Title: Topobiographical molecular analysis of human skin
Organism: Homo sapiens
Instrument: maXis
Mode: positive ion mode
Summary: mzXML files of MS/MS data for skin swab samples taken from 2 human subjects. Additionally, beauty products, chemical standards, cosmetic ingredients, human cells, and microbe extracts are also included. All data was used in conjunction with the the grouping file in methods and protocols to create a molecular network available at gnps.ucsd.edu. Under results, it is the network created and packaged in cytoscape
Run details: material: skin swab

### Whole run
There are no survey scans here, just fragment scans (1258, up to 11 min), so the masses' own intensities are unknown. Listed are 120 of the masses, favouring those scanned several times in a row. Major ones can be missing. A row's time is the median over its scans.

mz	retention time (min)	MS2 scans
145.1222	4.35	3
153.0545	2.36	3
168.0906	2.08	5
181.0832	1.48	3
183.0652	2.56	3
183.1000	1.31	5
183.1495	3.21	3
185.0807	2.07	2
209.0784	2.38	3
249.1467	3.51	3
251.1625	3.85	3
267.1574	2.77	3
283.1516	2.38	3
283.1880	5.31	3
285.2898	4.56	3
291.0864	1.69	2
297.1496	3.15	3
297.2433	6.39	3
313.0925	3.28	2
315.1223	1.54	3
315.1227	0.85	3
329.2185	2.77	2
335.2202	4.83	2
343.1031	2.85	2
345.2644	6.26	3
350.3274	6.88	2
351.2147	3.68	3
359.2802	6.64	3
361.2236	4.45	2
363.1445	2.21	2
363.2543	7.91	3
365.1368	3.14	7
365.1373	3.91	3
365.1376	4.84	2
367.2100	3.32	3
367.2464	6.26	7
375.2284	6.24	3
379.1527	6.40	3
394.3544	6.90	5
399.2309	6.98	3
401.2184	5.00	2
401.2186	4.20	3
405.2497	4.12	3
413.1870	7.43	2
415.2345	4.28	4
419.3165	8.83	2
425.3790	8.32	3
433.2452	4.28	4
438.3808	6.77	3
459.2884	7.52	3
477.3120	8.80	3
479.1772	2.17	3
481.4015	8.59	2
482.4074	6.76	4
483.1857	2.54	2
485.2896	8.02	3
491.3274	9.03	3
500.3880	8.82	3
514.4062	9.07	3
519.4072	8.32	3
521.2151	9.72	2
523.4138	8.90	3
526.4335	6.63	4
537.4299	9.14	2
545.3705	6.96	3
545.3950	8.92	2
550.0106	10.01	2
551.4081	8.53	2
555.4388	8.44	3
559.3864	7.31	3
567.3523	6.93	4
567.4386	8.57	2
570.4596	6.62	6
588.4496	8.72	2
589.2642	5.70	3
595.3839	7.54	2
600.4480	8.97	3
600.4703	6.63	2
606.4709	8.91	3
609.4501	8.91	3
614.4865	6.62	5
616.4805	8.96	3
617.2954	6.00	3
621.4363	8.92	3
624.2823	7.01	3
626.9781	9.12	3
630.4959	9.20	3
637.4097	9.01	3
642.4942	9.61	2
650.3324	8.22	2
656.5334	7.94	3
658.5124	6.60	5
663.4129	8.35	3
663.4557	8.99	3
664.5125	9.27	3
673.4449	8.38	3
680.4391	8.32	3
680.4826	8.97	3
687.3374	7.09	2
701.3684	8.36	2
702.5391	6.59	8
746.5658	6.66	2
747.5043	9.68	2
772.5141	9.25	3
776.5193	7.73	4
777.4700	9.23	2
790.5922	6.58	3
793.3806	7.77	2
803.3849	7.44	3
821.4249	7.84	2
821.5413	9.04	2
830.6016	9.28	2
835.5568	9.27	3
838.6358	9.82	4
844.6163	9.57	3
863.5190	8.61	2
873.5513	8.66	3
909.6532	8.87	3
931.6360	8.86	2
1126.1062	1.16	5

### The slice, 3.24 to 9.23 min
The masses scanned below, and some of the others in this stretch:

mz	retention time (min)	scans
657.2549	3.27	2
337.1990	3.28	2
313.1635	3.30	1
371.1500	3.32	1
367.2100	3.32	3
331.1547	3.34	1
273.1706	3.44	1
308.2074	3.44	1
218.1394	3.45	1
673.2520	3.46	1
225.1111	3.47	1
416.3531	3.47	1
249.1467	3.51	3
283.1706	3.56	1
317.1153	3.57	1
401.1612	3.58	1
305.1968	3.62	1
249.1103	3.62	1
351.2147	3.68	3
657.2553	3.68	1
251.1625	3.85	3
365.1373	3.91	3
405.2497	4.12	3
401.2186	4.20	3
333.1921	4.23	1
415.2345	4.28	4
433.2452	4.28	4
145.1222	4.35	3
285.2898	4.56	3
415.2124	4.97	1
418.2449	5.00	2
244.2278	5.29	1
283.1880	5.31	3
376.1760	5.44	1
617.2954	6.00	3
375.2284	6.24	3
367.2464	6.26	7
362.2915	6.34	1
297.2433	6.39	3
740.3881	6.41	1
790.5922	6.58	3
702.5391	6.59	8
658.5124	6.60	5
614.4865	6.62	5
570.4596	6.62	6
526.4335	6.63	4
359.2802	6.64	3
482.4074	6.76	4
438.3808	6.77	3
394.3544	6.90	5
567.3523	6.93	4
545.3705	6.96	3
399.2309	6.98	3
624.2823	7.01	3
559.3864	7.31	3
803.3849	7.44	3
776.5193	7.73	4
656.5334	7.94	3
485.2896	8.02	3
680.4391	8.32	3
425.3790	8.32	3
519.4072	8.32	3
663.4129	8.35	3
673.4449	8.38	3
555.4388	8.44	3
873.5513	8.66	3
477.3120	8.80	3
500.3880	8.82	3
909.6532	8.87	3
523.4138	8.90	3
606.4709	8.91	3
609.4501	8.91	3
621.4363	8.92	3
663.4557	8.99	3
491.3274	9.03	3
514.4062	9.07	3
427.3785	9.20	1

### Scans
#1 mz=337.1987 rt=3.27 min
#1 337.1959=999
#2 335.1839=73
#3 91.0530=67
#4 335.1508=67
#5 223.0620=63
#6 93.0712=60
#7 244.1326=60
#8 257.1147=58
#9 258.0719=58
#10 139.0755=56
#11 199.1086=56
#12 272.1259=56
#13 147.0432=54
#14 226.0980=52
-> Ion formula probably C17H30NaO5+. This spectrum alone may not be enough to confirm it.

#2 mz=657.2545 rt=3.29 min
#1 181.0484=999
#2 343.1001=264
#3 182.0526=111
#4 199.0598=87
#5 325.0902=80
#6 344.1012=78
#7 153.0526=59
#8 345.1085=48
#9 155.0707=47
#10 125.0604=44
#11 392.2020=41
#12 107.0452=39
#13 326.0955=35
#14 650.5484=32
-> C34H41O13+; most likely C34H40O13 as [M+H]+. No structure assigned.
Possible structures for C34H40O13 [M+H]+ (probability):
COc1cc(C(=O)OCC2OC(OC(CCc3ccc(O)cc3)CC(=O)CCc3ccc(O)cc3)C(O)C(O)C2O)cc(OC)c1O (in silico), p=12%
not listed, p=88%
Annotated peaks:
125.0604 = C7H9O2+
153.0526 = C8H9O3+
155.0707 = C8H11O3+
181.0484 = C9H9O4+
199.0598 = C9H11O5+
325.0902 = C15H17O8+
343.1001 = C15H19O9+
345.1085 = C22H17O4+

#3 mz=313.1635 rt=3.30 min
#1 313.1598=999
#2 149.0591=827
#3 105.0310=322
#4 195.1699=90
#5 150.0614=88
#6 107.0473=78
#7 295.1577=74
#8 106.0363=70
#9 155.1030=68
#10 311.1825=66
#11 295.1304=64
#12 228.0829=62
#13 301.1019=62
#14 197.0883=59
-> C14H26NaO6+; most likely C14H26O6 as [M+Na]+. No structure assigned. Likely class: Fatty Acyls. This ion alone may not settle the call.
Annotated peaks:
149.0591 = C9H9O2+
155.1030 = C7H16NaO2+
195.1699 = C11H24NaO+
313.1598 = C14H26NaO6+ (precursor)

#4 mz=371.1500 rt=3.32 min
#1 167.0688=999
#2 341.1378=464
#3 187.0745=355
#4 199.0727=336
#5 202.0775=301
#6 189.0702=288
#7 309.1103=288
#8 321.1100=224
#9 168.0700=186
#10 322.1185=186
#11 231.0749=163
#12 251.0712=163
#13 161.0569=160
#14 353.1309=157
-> Ion formula probably C21H23O6+. This scan alone may not settle the call.
Possible structures for C21H24O7 [M+H-H2O]+ (probability):
Simulanol, COc1cc(C2Oc3c(OC)cc(C=CCO)cc3C2CO)cc(OC)c1O, p=14%
not listed, p=86%
Annotated peaks:
167.0688 = C9H11O3+
187.0745 = C12H11O2+
189.0702 = C15H9+
199.0727 = C13H11O2+
251.0712 = C16H11O3+
309.1103 = C19H17O4+ (C2H6O2 lost)
321.1100 = C20H17O4+
341.1378 = C20H21O5+ (CH2O lost)

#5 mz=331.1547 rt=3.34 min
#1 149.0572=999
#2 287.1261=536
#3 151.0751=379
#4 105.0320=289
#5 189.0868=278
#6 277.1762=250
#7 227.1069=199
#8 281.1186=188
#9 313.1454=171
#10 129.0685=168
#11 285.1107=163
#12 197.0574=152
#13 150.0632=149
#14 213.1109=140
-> Ion formula probably C19H23O5+.
Possible structures for C19H22O5 [M+H]+ (probability):
Tetrahydrosappanone A Trimethyl Ether, COc1ccc2c(c1)OCC(Cc1ccc(OC)c(OC)c1)C2O, p=6%
Fragransol B, COc1cc(C2Oc3c(OC)cc(CCO)cc3C2C)ccc1O, p=4%
not listed, p=90%
Annotated peaks:
105.0320 = C7H5O+
129.0685 = C10H9+
149.0572 = C9H9O2+
151.0751 = C9H11O2+
197.0574 = C13H9O2+
213.1109 = C11H17O4+
227.1069 = C15H15O2+
281.1186 = C18H17O3+
285.1107 = C17H17O4+ (C2H6O lost)
287.1261 = C17H19O4+ (C2H4O lost)
313.1454 = C19H21O4+ (H2O lost)

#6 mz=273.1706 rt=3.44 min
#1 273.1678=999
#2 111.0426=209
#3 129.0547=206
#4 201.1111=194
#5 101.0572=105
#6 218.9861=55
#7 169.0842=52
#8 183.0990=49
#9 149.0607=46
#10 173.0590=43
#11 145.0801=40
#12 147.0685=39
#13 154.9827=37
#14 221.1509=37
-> Ion formula probably C14H25O5+. This scan alone may not settle the call.

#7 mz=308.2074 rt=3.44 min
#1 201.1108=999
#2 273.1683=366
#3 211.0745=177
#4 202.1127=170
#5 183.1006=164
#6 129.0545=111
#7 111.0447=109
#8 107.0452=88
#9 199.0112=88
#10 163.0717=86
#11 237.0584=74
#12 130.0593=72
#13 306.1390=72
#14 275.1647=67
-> The ion is C14H30NO6+. This scan alone may not settle the call. Some main peaks are unassigned, so the spectrum may be mixed.

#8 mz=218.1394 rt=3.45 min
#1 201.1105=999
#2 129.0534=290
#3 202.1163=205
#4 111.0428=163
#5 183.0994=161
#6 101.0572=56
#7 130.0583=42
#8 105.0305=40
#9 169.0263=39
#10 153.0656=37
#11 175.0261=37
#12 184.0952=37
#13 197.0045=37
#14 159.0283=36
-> Ion formula probably C10H20NO4+. This scan alone may not settle the call.
Annotated peaks:
101.0572 = C5H9O2+
111.0428 = C6H7O2+
129.0534 = C6H9O3+ (C4H11NO lost)
183.0994 = C10H15O3+ (H2O + NH3 lost)
201.1105 = C10H17O4+ (NH3 lost)

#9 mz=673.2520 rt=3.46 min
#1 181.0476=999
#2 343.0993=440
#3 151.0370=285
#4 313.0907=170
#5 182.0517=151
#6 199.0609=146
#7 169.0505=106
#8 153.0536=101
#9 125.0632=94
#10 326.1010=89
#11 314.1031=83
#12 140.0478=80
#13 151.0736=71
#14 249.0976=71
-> C34H41O14+; most likely C34H40O14 as [M+H]+. No structure assigned. Likely class: Tannins. This scan alone may not settle the call.
Annotated peaks:
151.0370 = C8H7O3+
151.0736 = C9H11O2+
153.0536 = C8H9O3+
169.0505 = C8H9O4+
181.0476 = C9H9O4+
199.0609 = C9H11O5+
249.0976 = C10H17O7+
313.0907 = C14H17O8+
343.0993 = C15H19O9+

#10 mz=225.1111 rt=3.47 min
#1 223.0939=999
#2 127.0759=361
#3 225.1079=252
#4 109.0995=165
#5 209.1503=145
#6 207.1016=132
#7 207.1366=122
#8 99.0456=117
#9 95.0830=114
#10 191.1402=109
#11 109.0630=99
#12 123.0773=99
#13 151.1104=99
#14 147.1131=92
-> Ion formula probably C10H18NaO4+. This ion alone may not settle the call.

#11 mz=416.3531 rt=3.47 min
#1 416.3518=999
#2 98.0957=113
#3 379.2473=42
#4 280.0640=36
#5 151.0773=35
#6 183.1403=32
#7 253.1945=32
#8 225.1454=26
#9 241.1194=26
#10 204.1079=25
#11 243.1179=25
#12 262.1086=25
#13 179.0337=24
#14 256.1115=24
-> Ion formula probably C27H46NO2+.

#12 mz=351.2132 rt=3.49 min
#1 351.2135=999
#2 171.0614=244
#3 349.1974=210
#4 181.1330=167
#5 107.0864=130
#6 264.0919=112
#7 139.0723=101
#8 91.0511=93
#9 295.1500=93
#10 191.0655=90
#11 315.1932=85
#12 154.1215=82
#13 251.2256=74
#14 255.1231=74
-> Ion formula probably C20H31O5+. This scan alone may not settle the call.

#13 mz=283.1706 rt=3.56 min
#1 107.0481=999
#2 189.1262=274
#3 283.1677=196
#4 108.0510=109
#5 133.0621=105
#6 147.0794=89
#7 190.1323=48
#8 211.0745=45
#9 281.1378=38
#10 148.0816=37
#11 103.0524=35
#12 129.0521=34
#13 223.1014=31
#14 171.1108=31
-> Ion formula probably C19H23O2+. This scan alone may not settle the call.
Annotated peaks:
107.0481 = C7H7O+
133.0621 = C9H9O+
147.0794 = C10H11O+
189.1262 = C13H17O+ (C6H6O lost)
211.0745 = C14H11O2+ (C5H12 lost)

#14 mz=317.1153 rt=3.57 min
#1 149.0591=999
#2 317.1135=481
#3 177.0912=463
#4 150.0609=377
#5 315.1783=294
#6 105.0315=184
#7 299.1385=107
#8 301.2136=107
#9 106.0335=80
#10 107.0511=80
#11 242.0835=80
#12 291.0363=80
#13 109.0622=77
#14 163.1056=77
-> Ion formula probably C19H18NaO3+. This ion alone may not settle the call.
Annotated peaks:
109.0622 = C5H10NaO+
149.0591 = C9H9O2+
177.0912 = C11H13O2+
317.1135 = C19H18NaO3+ (precursor)

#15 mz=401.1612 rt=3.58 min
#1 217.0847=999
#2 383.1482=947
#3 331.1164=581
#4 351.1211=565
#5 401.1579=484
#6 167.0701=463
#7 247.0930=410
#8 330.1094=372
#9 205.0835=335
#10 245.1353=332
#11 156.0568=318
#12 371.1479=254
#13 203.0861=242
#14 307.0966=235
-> Ion formula probably C22H25O7+.
Annotated peaks:
167.0701 = C9H11O3+
203.0861 = C16H11+
205.0835 = C12H13O3+
217.0847 = C13H13O3+
247.0930 = C14H15O4+
307.0966 = C19H15O4+
331.1164 = C18H19O6+ (C4H6O lost)
351.1211 = C21H19O5+
371.1479 = C21H23O6+ (CH2O lost)
383.1482 = C22H23O6+ (H2O lost)
401.1579 = C22H25O7+ (precursor)

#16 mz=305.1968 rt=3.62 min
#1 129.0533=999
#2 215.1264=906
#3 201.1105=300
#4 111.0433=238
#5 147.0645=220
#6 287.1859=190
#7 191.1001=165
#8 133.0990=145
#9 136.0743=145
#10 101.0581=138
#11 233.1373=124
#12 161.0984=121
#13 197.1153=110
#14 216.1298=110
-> Ion formula probably C15H29O6+.
Possible structures for C15H28O6 [M+H]+ (probability):
CCCC(C(=O)OC(C)C(C)O)C(=O)OC(C)C(C)(C)O, p=19%
6-(dibutoxymethoxy)-6-oxohexanoic acid, CCCCOC(OCCCC)OC(=O)CCCCC(=O)O, p=4%
not listed, p=77%
Annotated peaks:
101.0581 = C5H9O2+
111.0433 = C6H7O2+
129.0533 = C6H9O3+
133.0990 = C10H13+
147.0645 = C6H11O4+
201.1105 = C10H17O4+
215.1264 = C11H19O4+ (C4H10O2 lost)
233.1373 = C11H21O5+ (C4H8O lost)
287.1859 = C15H27O5+ (H2O lost)

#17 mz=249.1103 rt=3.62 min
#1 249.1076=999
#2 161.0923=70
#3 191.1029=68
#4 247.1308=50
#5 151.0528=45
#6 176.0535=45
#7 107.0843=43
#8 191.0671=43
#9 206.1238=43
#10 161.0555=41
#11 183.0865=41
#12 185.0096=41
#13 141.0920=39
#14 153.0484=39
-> Ion formula probably C12H18NaO4+. This ion alone may not settle the call.

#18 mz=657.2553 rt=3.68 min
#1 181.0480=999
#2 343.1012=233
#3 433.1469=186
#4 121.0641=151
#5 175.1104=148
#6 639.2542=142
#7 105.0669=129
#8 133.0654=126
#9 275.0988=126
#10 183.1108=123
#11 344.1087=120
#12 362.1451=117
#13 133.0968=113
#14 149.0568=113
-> Ion formula probably C34H41O13+. This scan alone may not settle the call.
Annotated peaks:
121.0641 = C8H9O+
133.0654 = C9H9O+
175.1104 = C12H15O+
181.0480 = C9H9O4+
275.0988 = C8H19O10+
343.1012 = C15H19O9+
433.1469 = C22H25O9+

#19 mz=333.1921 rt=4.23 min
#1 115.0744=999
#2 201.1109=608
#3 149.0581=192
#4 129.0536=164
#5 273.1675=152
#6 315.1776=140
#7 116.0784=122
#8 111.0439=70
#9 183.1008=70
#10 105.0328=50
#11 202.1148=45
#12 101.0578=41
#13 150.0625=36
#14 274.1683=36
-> C16H29O7+; most likely C16H28O7 as [M+H]+. No structure assigned.
Annotated peaks:
101.0578 = C5H9O2+
105.0328 = C7H5O+
111.0439 = C6H7O2+
115.0744 = C6H11O2+
129.0536 = C6H9O3+
149.0581 = C9H9O2+
183.1008 = C10H15O3+
201.1109 = C10H17O4+
273.1675 = C14H25O5+ (C2H4O2 lost)
315.1776 = C16H27O6+ (H2O lost)

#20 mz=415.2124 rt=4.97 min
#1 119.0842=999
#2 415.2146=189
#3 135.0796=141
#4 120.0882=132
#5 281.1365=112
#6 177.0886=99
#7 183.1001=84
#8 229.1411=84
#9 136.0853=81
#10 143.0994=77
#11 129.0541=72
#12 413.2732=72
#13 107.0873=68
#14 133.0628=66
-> The ion is C24H31O6+.
Annotated peaks:
119.0842 = C9H11+
129.0541 = C6H9O3+
133.0628 = C9H9O+
135.0796 = C9H11O+
177.0886 = C11H13O2+
183.1001 = C10H15O3+
229.1411 = C12H21O4+
281.1365 = C15H21O5+

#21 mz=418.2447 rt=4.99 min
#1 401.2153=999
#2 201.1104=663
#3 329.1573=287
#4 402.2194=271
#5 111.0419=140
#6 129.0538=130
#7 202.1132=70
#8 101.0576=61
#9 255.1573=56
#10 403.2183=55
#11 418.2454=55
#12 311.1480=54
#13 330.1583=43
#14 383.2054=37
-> The ion is C20H36NO8+.
Annotated peaks:
101.0576 = C5H9O2+
111.0419 = C6H7O2+
129.0538 = C6H9O3+
201.1104 = C10H17O4+
255.1573 = C14H23O4+
329.1573 = C16H25O7+ (C4H11NO lost)
401.2153 = C20H33O8+ (NH3 lost)
418.2454 = C20H36NO8+ (precursor)

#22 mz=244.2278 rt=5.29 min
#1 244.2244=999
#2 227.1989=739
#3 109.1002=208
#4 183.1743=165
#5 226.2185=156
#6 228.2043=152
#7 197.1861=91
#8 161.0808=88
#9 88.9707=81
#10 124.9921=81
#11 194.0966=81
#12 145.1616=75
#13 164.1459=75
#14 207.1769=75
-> The ion is C14H30NO2+.
Annotated peaks:
109.1002 = C8H13+
183.1743 = C12H23O+ (C2H7NO lost)
227.1989 = C14H27O2+ (NH3 lost)
244.2244 = C14H30NO2+ (precursor)

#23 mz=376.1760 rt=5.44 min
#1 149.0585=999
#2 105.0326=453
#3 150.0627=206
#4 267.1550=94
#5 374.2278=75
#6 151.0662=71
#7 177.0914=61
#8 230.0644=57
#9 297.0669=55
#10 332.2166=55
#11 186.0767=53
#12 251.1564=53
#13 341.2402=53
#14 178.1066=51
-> The ion is C20H26NO6+.
Possible structures for C20H22O6 [M+NH4]+ (probability):
Triethylene glycol dibenzoate, O=C(OCCOCCOCCOC(=O)c1ccccc1)c1ccccc1, p=21%
not listed, p=79%
Annotated peaks:
105.0326 = C7H5O+
149.0585 = C9H9O2+
177.0914 = C11H13O2+
178.1066 = C7H16NO4+
186.0767 = C8H12NO4+
230.0644 = C9H12NO6+
267.1550 = C15H23O4+

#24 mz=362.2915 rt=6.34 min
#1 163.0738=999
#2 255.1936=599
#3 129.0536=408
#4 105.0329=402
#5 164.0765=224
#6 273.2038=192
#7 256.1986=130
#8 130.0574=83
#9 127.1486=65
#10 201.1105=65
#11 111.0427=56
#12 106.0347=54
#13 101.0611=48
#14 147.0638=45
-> C19H40NO5+; most likely C19H36O5 as [M+NH4]+. No structure assigned. Likely class: Fatty Acyls.
Annotated peaks:
105.0329 = C7H5O+
111.0427 = C6H7O2+
127.1486 = C9H19+
129.0536 = C6H9O3+
147.0638 = C6H11O4+
163.0738 = C10H11O2+
273.2038 = C15H29O4+ (C4H11NO lost)

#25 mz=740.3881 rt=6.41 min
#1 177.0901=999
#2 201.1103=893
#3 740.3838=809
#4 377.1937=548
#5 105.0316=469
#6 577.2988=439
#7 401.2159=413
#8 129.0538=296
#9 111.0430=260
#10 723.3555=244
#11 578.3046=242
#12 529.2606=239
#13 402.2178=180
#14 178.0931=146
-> The ion is C37H58NO14+.
Annotated peaks:
105.0316 = C7H5O+
111.0430 = C6H7O2+
129.0538 = C6H9O3+
177.0901 = C11H13O2+
201.1103 = C10H17O4+
377.1937 = C21H29O6+
401.2159 = C20H33O8+
529.2606 = C26H41O11+
577.2988 = C31H45O10+
578.3046 = C34H44NO7+
723.3555 = C37H55O14+ (NH3 lost)
740.3838 = C37H58NO14+ (precursor)

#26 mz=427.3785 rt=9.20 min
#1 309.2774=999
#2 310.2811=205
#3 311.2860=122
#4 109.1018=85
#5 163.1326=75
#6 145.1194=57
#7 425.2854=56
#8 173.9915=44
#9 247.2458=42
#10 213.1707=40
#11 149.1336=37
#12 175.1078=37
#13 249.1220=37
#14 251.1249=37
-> C26H51O4+; most likely C26H50O4 as [M+H]+. No structure assigned. Likely class: Fatty Acyls.
Possible structures for C26H50O4 [M+H]+ (probability):
2-(2-butoxyethoxy)ethyl (Z)-octadec-9-enoate, CCCCCCCCC=CCCCCCCCC(=O)OCCOCCOCCCC, p=48%
not listed, p=52%
Annotated peaks:
109.1018 = C8H13+
163.1326 = C8H19O3+
309.2774 = C20H37O2+

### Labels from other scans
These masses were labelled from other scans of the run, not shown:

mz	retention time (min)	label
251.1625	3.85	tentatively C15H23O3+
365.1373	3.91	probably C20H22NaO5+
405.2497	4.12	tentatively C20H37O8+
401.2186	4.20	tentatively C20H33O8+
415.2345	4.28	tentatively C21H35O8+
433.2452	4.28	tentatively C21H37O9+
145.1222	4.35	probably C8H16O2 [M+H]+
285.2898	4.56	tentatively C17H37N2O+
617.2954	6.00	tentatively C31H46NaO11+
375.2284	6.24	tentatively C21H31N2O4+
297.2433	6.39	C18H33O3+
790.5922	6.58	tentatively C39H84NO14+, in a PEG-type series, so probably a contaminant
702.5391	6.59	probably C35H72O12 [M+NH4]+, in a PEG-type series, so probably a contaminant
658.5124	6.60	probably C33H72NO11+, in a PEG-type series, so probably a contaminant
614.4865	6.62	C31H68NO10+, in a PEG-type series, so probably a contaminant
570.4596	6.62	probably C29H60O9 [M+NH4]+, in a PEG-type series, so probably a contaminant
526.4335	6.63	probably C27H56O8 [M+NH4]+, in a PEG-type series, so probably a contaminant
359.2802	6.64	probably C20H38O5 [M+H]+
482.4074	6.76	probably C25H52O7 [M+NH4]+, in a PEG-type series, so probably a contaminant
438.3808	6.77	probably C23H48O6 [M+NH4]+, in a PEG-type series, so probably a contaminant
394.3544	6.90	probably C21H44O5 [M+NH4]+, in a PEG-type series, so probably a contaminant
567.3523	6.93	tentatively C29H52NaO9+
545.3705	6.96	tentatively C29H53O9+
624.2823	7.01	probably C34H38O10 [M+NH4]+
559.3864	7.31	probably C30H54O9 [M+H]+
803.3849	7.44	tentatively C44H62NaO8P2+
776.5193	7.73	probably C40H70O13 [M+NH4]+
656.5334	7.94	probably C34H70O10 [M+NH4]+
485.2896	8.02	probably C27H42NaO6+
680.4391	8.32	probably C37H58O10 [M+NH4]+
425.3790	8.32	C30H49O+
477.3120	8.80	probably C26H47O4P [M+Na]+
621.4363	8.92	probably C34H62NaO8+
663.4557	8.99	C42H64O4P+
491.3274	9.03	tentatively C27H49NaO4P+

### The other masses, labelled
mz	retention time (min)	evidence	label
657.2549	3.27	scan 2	probably C34H40O13 [M+H]+
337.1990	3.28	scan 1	tentatively C17H30NaO5+
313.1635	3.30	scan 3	probably C14H26O6 [M+Na]+
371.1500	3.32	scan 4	tentatively C21H23O6+
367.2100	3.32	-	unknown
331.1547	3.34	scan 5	tentatively C19H23O5+
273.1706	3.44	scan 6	tentatively C14H25O5+
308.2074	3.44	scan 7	probably C14H30NO6+ (the spectrum may be mixed)
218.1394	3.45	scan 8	tentatively C10H20NO4+
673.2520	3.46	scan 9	probably C34H40O14 [M+H]+
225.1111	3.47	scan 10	tentatively C10H18NaO4+
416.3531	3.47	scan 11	tentatively C27H46NO2+
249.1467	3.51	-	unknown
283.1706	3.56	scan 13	tentatively C19H23O2+
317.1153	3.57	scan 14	tentatively C19H18NaO3+
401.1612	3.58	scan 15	tentatively C22H25O7+
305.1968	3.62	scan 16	tentatively C15H29O6+
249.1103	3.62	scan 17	tentatively C12H18NaO4+
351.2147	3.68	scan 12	tentatively C20H31O5+
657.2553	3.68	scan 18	tentatively C34H41O13+
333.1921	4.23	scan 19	probably C16H28O7 [M+H]+
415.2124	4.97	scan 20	C24H31O6+
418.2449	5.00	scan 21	C20H36NO8+
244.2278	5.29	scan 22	C14H30NO2+
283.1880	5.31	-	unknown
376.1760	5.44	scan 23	C20H26NO6+
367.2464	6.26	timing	probably [M+Na]+ of the molecule that gives 362.2915 (C19H36O5)
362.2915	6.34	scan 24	probably C19H36O5 [M+NH4]+
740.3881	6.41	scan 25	C37H58NO14+
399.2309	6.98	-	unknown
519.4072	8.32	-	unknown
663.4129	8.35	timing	probably [M+H]+ of the molecule that gives 680.4391 (C37H58O10)
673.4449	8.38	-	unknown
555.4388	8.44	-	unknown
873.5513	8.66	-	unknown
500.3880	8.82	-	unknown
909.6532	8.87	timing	probably [2M+H]+ of the molecule that gives 477.3120 (C26H47O4P)
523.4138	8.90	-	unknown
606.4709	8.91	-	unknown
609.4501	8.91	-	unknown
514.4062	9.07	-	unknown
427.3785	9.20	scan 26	probably C26H50O4 [M+H]+

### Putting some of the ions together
- At 6.34 min, 2 masses probably come from one molecule, C19H36O5: 362.2915 [M+NH4]+ and 367.2464 [M+Na]+.
- At 8.32 min, 2 masses probably come from one molecule, C37H58O10: 680.4391 [M+NH4]+ and 663.4129 [M+H]+.
- At 8.80 min, 2 masses probably come from one molecule, C26H47O4P: 477.3120 [M+Na]+ and 909.6532 [2M+H]+.